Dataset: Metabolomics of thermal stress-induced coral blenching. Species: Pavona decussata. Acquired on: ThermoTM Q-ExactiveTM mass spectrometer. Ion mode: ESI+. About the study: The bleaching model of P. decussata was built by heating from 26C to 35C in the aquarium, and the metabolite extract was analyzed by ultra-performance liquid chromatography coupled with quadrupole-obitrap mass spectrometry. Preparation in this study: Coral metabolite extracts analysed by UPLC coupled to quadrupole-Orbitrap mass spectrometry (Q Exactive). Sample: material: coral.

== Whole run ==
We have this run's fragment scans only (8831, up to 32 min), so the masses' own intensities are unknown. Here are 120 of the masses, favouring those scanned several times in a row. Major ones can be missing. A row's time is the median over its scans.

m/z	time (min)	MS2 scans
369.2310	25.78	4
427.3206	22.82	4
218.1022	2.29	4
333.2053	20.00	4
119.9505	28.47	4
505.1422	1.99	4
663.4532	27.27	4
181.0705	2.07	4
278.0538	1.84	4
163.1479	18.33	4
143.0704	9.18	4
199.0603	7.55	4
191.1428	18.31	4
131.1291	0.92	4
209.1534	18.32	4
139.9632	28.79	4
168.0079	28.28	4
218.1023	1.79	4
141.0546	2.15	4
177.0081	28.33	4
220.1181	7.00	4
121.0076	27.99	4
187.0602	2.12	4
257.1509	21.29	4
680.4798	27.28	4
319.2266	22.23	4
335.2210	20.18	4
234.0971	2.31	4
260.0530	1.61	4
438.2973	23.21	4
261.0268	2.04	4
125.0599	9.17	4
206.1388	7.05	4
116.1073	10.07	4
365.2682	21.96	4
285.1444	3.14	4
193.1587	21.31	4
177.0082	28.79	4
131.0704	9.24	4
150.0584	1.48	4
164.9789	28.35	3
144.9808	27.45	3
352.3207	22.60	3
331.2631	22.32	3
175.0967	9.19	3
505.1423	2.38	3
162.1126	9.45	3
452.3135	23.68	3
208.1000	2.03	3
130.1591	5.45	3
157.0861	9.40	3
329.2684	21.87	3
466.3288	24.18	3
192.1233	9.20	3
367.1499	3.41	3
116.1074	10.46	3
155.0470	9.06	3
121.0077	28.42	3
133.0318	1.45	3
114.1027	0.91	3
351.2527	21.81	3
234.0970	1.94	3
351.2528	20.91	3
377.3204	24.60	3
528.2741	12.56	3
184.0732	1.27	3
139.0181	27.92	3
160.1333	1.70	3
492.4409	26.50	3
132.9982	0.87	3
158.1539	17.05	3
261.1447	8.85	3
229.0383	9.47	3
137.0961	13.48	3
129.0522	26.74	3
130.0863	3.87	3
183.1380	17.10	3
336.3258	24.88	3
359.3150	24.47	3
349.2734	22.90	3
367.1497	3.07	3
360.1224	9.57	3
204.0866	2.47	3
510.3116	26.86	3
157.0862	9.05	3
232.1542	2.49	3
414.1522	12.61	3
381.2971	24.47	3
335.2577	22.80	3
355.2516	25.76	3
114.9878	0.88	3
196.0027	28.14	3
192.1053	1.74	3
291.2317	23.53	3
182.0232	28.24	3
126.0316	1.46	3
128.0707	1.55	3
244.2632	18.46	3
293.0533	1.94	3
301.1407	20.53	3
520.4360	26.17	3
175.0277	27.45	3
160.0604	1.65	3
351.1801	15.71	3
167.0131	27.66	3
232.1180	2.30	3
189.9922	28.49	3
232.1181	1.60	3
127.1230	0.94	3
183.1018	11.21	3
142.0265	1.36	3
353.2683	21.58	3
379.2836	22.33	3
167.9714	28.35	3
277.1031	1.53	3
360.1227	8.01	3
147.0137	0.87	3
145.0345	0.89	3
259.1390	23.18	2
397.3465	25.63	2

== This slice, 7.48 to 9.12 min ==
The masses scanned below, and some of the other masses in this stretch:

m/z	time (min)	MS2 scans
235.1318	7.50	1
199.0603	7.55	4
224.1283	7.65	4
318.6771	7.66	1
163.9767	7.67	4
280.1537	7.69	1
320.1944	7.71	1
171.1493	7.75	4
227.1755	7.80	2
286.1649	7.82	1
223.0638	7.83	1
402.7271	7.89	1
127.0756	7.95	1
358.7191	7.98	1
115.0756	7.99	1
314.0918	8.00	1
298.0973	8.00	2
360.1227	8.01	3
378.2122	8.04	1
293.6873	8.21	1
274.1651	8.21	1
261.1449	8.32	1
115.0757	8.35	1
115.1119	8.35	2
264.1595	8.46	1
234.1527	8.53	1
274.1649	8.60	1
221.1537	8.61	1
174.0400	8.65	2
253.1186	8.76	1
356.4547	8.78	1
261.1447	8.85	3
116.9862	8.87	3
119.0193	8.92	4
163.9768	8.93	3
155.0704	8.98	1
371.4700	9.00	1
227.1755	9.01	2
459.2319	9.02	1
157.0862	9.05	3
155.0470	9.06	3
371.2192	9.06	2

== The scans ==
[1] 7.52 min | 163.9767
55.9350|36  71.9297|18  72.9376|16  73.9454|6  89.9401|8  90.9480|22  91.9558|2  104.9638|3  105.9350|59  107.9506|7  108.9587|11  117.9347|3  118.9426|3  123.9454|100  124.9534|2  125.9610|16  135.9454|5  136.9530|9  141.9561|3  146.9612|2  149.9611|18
Reads as inorganic or metal-containing ion.

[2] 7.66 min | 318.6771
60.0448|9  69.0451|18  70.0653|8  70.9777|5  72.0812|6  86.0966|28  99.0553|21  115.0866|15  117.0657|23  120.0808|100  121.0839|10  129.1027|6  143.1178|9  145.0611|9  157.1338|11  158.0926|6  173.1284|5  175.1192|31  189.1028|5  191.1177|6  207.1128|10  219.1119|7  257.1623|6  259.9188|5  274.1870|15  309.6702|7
By mass alone: 117.0657 C4H9N2O2+, 115.0866 C5H11N2O+, 99.0553 C4H7N2O+, 86.0966 C5H12N+, 72.0812 C4H10N+, 70.0653 C4H8N+, 69.0451 C3H5N2+, 60.0448 C2H6NO+. Commonly read as 86.0966 (leucine or isoleucine immonium), though other structures fit.

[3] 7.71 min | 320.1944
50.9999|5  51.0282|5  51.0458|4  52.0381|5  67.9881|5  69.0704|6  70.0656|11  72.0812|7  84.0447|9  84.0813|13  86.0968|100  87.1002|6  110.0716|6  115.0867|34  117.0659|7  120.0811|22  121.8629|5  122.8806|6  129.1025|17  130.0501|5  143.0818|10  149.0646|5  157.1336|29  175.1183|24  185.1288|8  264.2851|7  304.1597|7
By mass alone: 157.1336 C8H17N2O+, 143.0818 C6H11N2O2+, 130.0501 C5H8NO3+, 129.1025 C6H13N2O+, 120.0811 C8H10N+, 117.0659 C4H9N2O2+, 115.0867 C5H11N2O+, 110.0716 C5H8N3+, 86.0968 C5H12N+, 84.0813 C5H10N+, 84.0447 C4H6NO+, 72.0812 C4H10N+, 70.0656 C4H8N+, 69.0704 C5H9+. Commonly read as 120.0811 (phenylalanine immonium), 86.0968 (leucine or isoleucine immonium), though other structures fit.

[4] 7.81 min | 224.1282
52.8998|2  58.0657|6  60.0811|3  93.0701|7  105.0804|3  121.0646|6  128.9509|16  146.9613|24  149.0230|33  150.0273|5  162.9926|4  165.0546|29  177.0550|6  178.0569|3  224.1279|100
Tentative composition C12H18NO3+. The call may need more than this one scan.

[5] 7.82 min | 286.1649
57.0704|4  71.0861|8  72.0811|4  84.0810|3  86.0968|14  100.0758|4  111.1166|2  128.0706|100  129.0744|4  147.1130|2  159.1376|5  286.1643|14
Tentative composition C14H24NO5+. The call may need more than this one scan.
Peak assignments: 286.1643: C14H24NO5+ (precursor); 159.1376: C9H19O2+; 128.0706: C6H10NO2+; 100.0758: C5H10NO+; 86.0968: C5H12N+; 71.0861: C5H11+; 57.0704: C4H9+

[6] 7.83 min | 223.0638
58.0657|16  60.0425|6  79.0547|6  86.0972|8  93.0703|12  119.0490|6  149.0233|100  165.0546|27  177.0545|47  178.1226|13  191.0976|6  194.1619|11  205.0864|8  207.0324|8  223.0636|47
By mass alone: 93.0703 C7H9+, 79.0547 C6H7+, 58.0657 C3H8N+.

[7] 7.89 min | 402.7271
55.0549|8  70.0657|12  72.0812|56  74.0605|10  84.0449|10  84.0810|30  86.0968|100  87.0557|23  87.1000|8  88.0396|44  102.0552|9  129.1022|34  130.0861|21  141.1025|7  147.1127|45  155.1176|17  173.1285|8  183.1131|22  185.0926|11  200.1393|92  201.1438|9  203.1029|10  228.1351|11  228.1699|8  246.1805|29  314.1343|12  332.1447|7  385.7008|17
Losses from the precursor: NH3 to 385.7008. By mass alone: 173.1285 C8H17N2O2+, 147.1127 C6H15N2O2+, 141.1025 C7H13N2O+, 129.1022 C6H13N2O+, 102.0552 C4H8NO2+, 88.0396 C3H6NO2+, 87.0557 C3H7N2O+, 86.0968 C5H12N+, 84.0810 C5H10N+, 84.0449 C4H6NO+, 74.0605 C3H8NO+, 72.0812 C4H10N+, 70.0657 C4H8N+, 55.0549 C4H7+. Commonly read as 86.0968 (leucine or isoleucine immonium), 84.0810 (lysine or pipecolate immonium), though other structures fit.

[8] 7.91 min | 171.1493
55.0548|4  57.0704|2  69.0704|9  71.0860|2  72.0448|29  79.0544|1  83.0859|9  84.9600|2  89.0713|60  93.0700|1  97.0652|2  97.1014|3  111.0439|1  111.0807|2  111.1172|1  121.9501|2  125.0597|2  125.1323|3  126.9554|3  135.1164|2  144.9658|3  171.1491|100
Tentatively 3-Cyclohexyl-1,1-dimethylurea, CN(C)C(=O)NC1CCCCC1 (C9H18N2O, [M+H]+).
Structure candidates for C9H18N2O [M+H]+, most likely first: 3-Cyclohexyl-1,1-dimethylurea, CN(C)C(=O)NC1CCCCC1, p=61%; not listed, p=39%
Peak assignments: 171.1491: C9H19N2O+ (precursor); 97.1014: C7H13+; 89.0713: C3H9N2O+; 83.0859: C6H11+; 72.0448: C3H6NO+; 69.0704: C5H9+; 55.0548: C4H7+

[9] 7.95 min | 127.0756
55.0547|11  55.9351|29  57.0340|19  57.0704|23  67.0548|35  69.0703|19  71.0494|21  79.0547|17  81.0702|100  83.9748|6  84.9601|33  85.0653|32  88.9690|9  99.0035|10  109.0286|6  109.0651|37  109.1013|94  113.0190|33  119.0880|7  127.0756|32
Ion C7H11O2+, likely [M+H]+ of C7H10O2; structure open.
Peak assignments: 127.0756: C7H11O2+ (precursor); 109.0651: C7H9O+; 85.0653: C5H9O+; 81.0702: C6H9+; 79.0547: C6H7+; 71.0494: C4H7O+; 69.0703: C5H9+; 67.0548: C5H7+; 57.0704: C4H9+; 57.0340: C3H5O+; 55.0547: C4H7+

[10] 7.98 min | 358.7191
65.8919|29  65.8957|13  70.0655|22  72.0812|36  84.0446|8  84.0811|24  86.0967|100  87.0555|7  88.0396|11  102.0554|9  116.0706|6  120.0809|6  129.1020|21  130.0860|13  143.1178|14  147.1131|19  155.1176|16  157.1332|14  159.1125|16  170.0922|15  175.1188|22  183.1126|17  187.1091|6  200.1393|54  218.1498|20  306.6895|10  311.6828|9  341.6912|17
By mass alone: 147.1131 C6H15N2O2+, 120.0809 C8H10N+, 116.0706 C5H10NO2+, 102.0554 C4H8NO2+, 88.0396 C3H6NO2+, 87.0555 C3H7N2O+, 86.0967 C5H12N+, 84.0811 C5H10N+, 84.0446 C4H6NO+, 72.0812 C4H10N+, 70.0655 C4H8N+. Commonly read as 86.0967 (leucine or isoleucine immonium), 84.0811 (lysine or pipecolate immonium), 70.0655 (proline immonium), though other structures fit.

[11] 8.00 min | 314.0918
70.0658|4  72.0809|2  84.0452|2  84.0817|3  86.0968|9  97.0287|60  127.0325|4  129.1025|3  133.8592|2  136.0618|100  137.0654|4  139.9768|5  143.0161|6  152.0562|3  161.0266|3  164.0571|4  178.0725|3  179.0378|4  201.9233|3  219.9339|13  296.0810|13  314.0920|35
Likely 5'-Deoxy-5'-(methylsulfinyl)adenosine, C[S+]([O-])CC1OC(n2cnc3c(N)ncnc32)C(O)C1O (C11H15N5O4S, [M+H]+). Class: 5'-deoxyribonucleosides.
Structure candidates for C11H15N5O4S [M+H]+, most likely first: 5'-Deoxy-5'-(methylsulfinyl)adenosine, C[S+]([O-])CC1OC(n2cnc3c(N)ncnc32)C(O)C1O, p=70%; not listed, p=30%
Peak assignments: 314.0920: C11H16N5O4S+ (precursor); 296.0810: C11H14N5O3S+; 179.0378: C6H11O4S+; 143.0161: C6H7O2S+; 136.0618: C5H6N5+ protonated adenine; 97.0287: C5H5O2+; 86.0968: C5H12N+; 70.0658: C4H8N+

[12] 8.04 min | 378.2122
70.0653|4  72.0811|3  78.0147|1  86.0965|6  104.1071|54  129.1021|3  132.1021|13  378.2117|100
By mass alone: 132.1021 C6H14NO2+, 104.1071 C5H14NO+, 86.0965 C5H12N+, 72.0811 C4H10N+, 70.0653 C4H8N+. Commonly read as 104.1071 (choline), though other structures fit. Tentative formulas, best first: C17H32NO8+ 0.87.

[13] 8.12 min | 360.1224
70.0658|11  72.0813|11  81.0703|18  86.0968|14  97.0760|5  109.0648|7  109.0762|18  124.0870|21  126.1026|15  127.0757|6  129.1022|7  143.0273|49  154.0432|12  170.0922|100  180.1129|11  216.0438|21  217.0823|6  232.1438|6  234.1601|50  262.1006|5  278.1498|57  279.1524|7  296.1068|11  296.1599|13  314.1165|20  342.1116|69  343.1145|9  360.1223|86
Ion C14H22N3O6S+, likely [M+H]+ of C14H21N3O6S; structure open.
Peak assignments: 360.1223: C14H22N3O6S+ (precursor); 342.1116: C14H20N3O5S+; 314.1165: C13H20N3O4S+; 296.1599: C14H22N3O4+; 296.1068: C13H18N3O3S+; 278.1498: C14H20N3O3+; 262.1006: C13H16N3OS+; 234.1601: C13H20N3O+; 217.0823: C8H13N2O5+; 216.0438: C7H10N3O3S+; 180.1129: C9H14N3O+; 170.0922: C7H12N3O2+; 154.0432: C6H8N3S+; 143.0273: C5H7N2OS+; 129.1022: C6H13N2O+; 127.0757: C7H11O2+; 126.1026: C6H12N3+; 124.0870: C6H10N3+; 109.0762: C6H9N2+; 109.0648: C7H9O+; 97.0760: C5H9N2+; 86.0968: C5H12N+; 81.0703: C6H9+; 72.0813: C4H10N+; 70.0658: C4H8N+

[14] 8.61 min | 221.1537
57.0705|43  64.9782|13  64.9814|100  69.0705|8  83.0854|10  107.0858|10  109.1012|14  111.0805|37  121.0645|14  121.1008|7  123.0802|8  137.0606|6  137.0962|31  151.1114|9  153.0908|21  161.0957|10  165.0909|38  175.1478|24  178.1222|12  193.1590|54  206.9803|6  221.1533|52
Ion formula C14H21O2+; adduct and structure open.
Peak assignments: 221.1533: C14H21O2+ (precursor); 193.1590: C13H21O+; 175.1478: C13H19+; 165.0909: C10H13O2+; 161.0957: C11H13O+; 153.0908: C9H13O2+; 151.1114: C10H15O+; 137.0962: C9H13O+; 137.0606: C8H9O2+; 123.0802: C8H11O+; 121.1008: C9H13+; 121.0645: C8H9O+; 111.0805: C7H11O+; 109.1012: C8H13+; 107.0858: C8H11+; 83.0854: C6H11+; 69.0705: C5H9+; 57.0705: C4H9+

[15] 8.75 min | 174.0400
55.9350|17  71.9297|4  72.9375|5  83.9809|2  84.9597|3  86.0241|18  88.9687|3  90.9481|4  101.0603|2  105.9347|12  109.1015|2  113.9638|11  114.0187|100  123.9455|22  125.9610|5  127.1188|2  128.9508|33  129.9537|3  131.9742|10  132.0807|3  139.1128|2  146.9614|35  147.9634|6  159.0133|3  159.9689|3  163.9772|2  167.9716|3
Losses from the precursor: C2H4O2 to 114.0187. By mass alone: 114.0187 C4H4NO3+, 86.0241 C3H4NO2+.

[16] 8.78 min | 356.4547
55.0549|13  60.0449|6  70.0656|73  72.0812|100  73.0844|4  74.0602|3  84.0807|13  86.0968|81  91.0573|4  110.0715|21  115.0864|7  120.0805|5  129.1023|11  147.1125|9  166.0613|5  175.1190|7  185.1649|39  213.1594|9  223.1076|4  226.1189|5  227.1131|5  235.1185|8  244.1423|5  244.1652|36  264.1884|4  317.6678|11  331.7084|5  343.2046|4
By mass alone: 147.1125 C6H15N2O2+, 129.1023 C6H13N2O+, 120.0805 C8H10N+, 115.0864 C5H11N2O+, 110.0715 C5H8N3+, 86.0968 C5H12N+, 84.0807 C5H10N+, 72.0812 C4H10N+, 70.0656 C4H8N+, 60.0449 C2H6NO+, 55.0549 C4H7+. Commonly read as 110.0715 (histidine immonium), 86.0968 (leucine or isoleucine immonium), 70.0656 (proline immonium), though other structures fit.

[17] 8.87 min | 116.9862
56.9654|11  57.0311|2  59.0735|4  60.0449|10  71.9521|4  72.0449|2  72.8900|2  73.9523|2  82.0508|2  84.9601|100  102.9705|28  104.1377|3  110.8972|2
Reads as inorganic or metal-containing ion.

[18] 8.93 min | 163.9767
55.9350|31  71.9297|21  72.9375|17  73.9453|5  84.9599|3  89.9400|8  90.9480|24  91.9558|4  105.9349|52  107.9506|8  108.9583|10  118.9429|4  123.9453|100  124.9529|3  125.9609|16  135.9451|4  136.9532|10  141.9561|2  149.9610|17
Reads as inorganic or metal-containing ion.

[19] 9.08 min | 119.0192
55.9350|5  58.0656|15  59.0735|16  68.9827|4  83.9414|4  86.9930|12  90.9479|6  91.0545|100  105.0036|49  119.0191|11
Likely magnesium adduct ion: MgC2H7O4+.

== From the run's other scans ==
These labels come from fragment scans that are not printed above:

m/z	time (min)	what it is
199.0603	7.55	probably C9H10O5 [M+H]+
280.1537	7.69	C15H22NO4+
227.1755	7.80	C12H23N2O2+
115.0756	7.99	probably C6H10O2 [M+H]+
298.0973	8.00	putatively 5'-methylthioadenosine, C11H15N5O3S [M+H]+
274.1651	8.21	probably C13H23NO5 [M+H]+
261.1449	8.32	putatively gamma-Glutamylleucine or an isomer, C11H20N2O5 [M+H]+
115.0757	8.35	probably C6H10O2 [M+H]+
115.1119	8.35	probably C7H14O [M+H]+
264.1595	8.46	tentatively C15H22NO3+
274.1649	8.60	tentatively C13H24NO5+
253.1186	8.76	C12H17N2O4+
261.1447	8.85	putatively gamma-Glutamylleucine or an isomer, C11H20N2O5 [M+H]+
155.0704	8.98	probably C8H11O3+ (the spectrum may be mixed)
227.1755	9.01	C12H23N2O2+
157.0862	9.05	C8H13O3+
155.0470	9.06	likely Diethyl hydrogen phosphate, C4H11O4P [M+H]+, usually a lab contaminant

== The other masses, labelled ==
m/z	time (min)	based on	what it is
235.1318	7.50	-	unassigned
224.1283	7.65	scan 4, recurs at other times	tentatively C12H18NO3+ (perhaps background, or a peak's tail)
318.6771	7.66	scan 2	unassigned
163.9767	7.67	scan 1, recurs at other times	probably an inorganic or metal-containing ion (perhaps background, or a peak's tail)
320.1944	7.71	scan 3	unassigned
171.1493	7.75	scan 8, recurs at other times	tentatively 3-Cyclohexyl-1,1-dimethylurea, C9H18N2O [M+H]+ (perhaps background, or a peak's tail)
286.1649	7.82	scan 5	tentatively C14H24NO5+
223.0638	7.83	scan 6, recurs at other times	unassigned (perhaps background, or a peak's tail)
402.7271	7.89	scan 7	unassigned
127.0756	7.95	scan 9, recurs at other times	probably C7H10O2 [M+H]+ (perhaps background, or a peak's tail)
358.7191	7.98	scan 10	unassigned
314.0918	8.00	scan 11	likely 5'-Deoxy-5'-(methylsulfinyl)adenosine, C11H15N5O4S [M+H]+
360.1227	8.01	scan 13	probably C14H21N3O6S [M+H]+
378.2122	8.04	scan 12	unassigned
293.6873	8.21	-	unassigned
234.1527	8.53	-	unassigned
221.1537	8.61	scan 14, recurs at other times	C14H21O2+ (perhaps background, or a peak's tail)
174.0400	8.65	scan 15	unassigned
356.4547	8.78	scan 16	unassigned
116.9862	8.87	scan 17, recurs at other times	probably an inorganic or metal-containing ion (perhaps background, or a peak's tail)
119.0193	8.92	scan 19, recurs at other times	probably a magnesium adduct ion (perhaps background, or a peak's tail)
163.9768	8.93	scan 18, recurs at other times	probably an inorganic or metal-containing ion (perhaps background, or a peak's tail)
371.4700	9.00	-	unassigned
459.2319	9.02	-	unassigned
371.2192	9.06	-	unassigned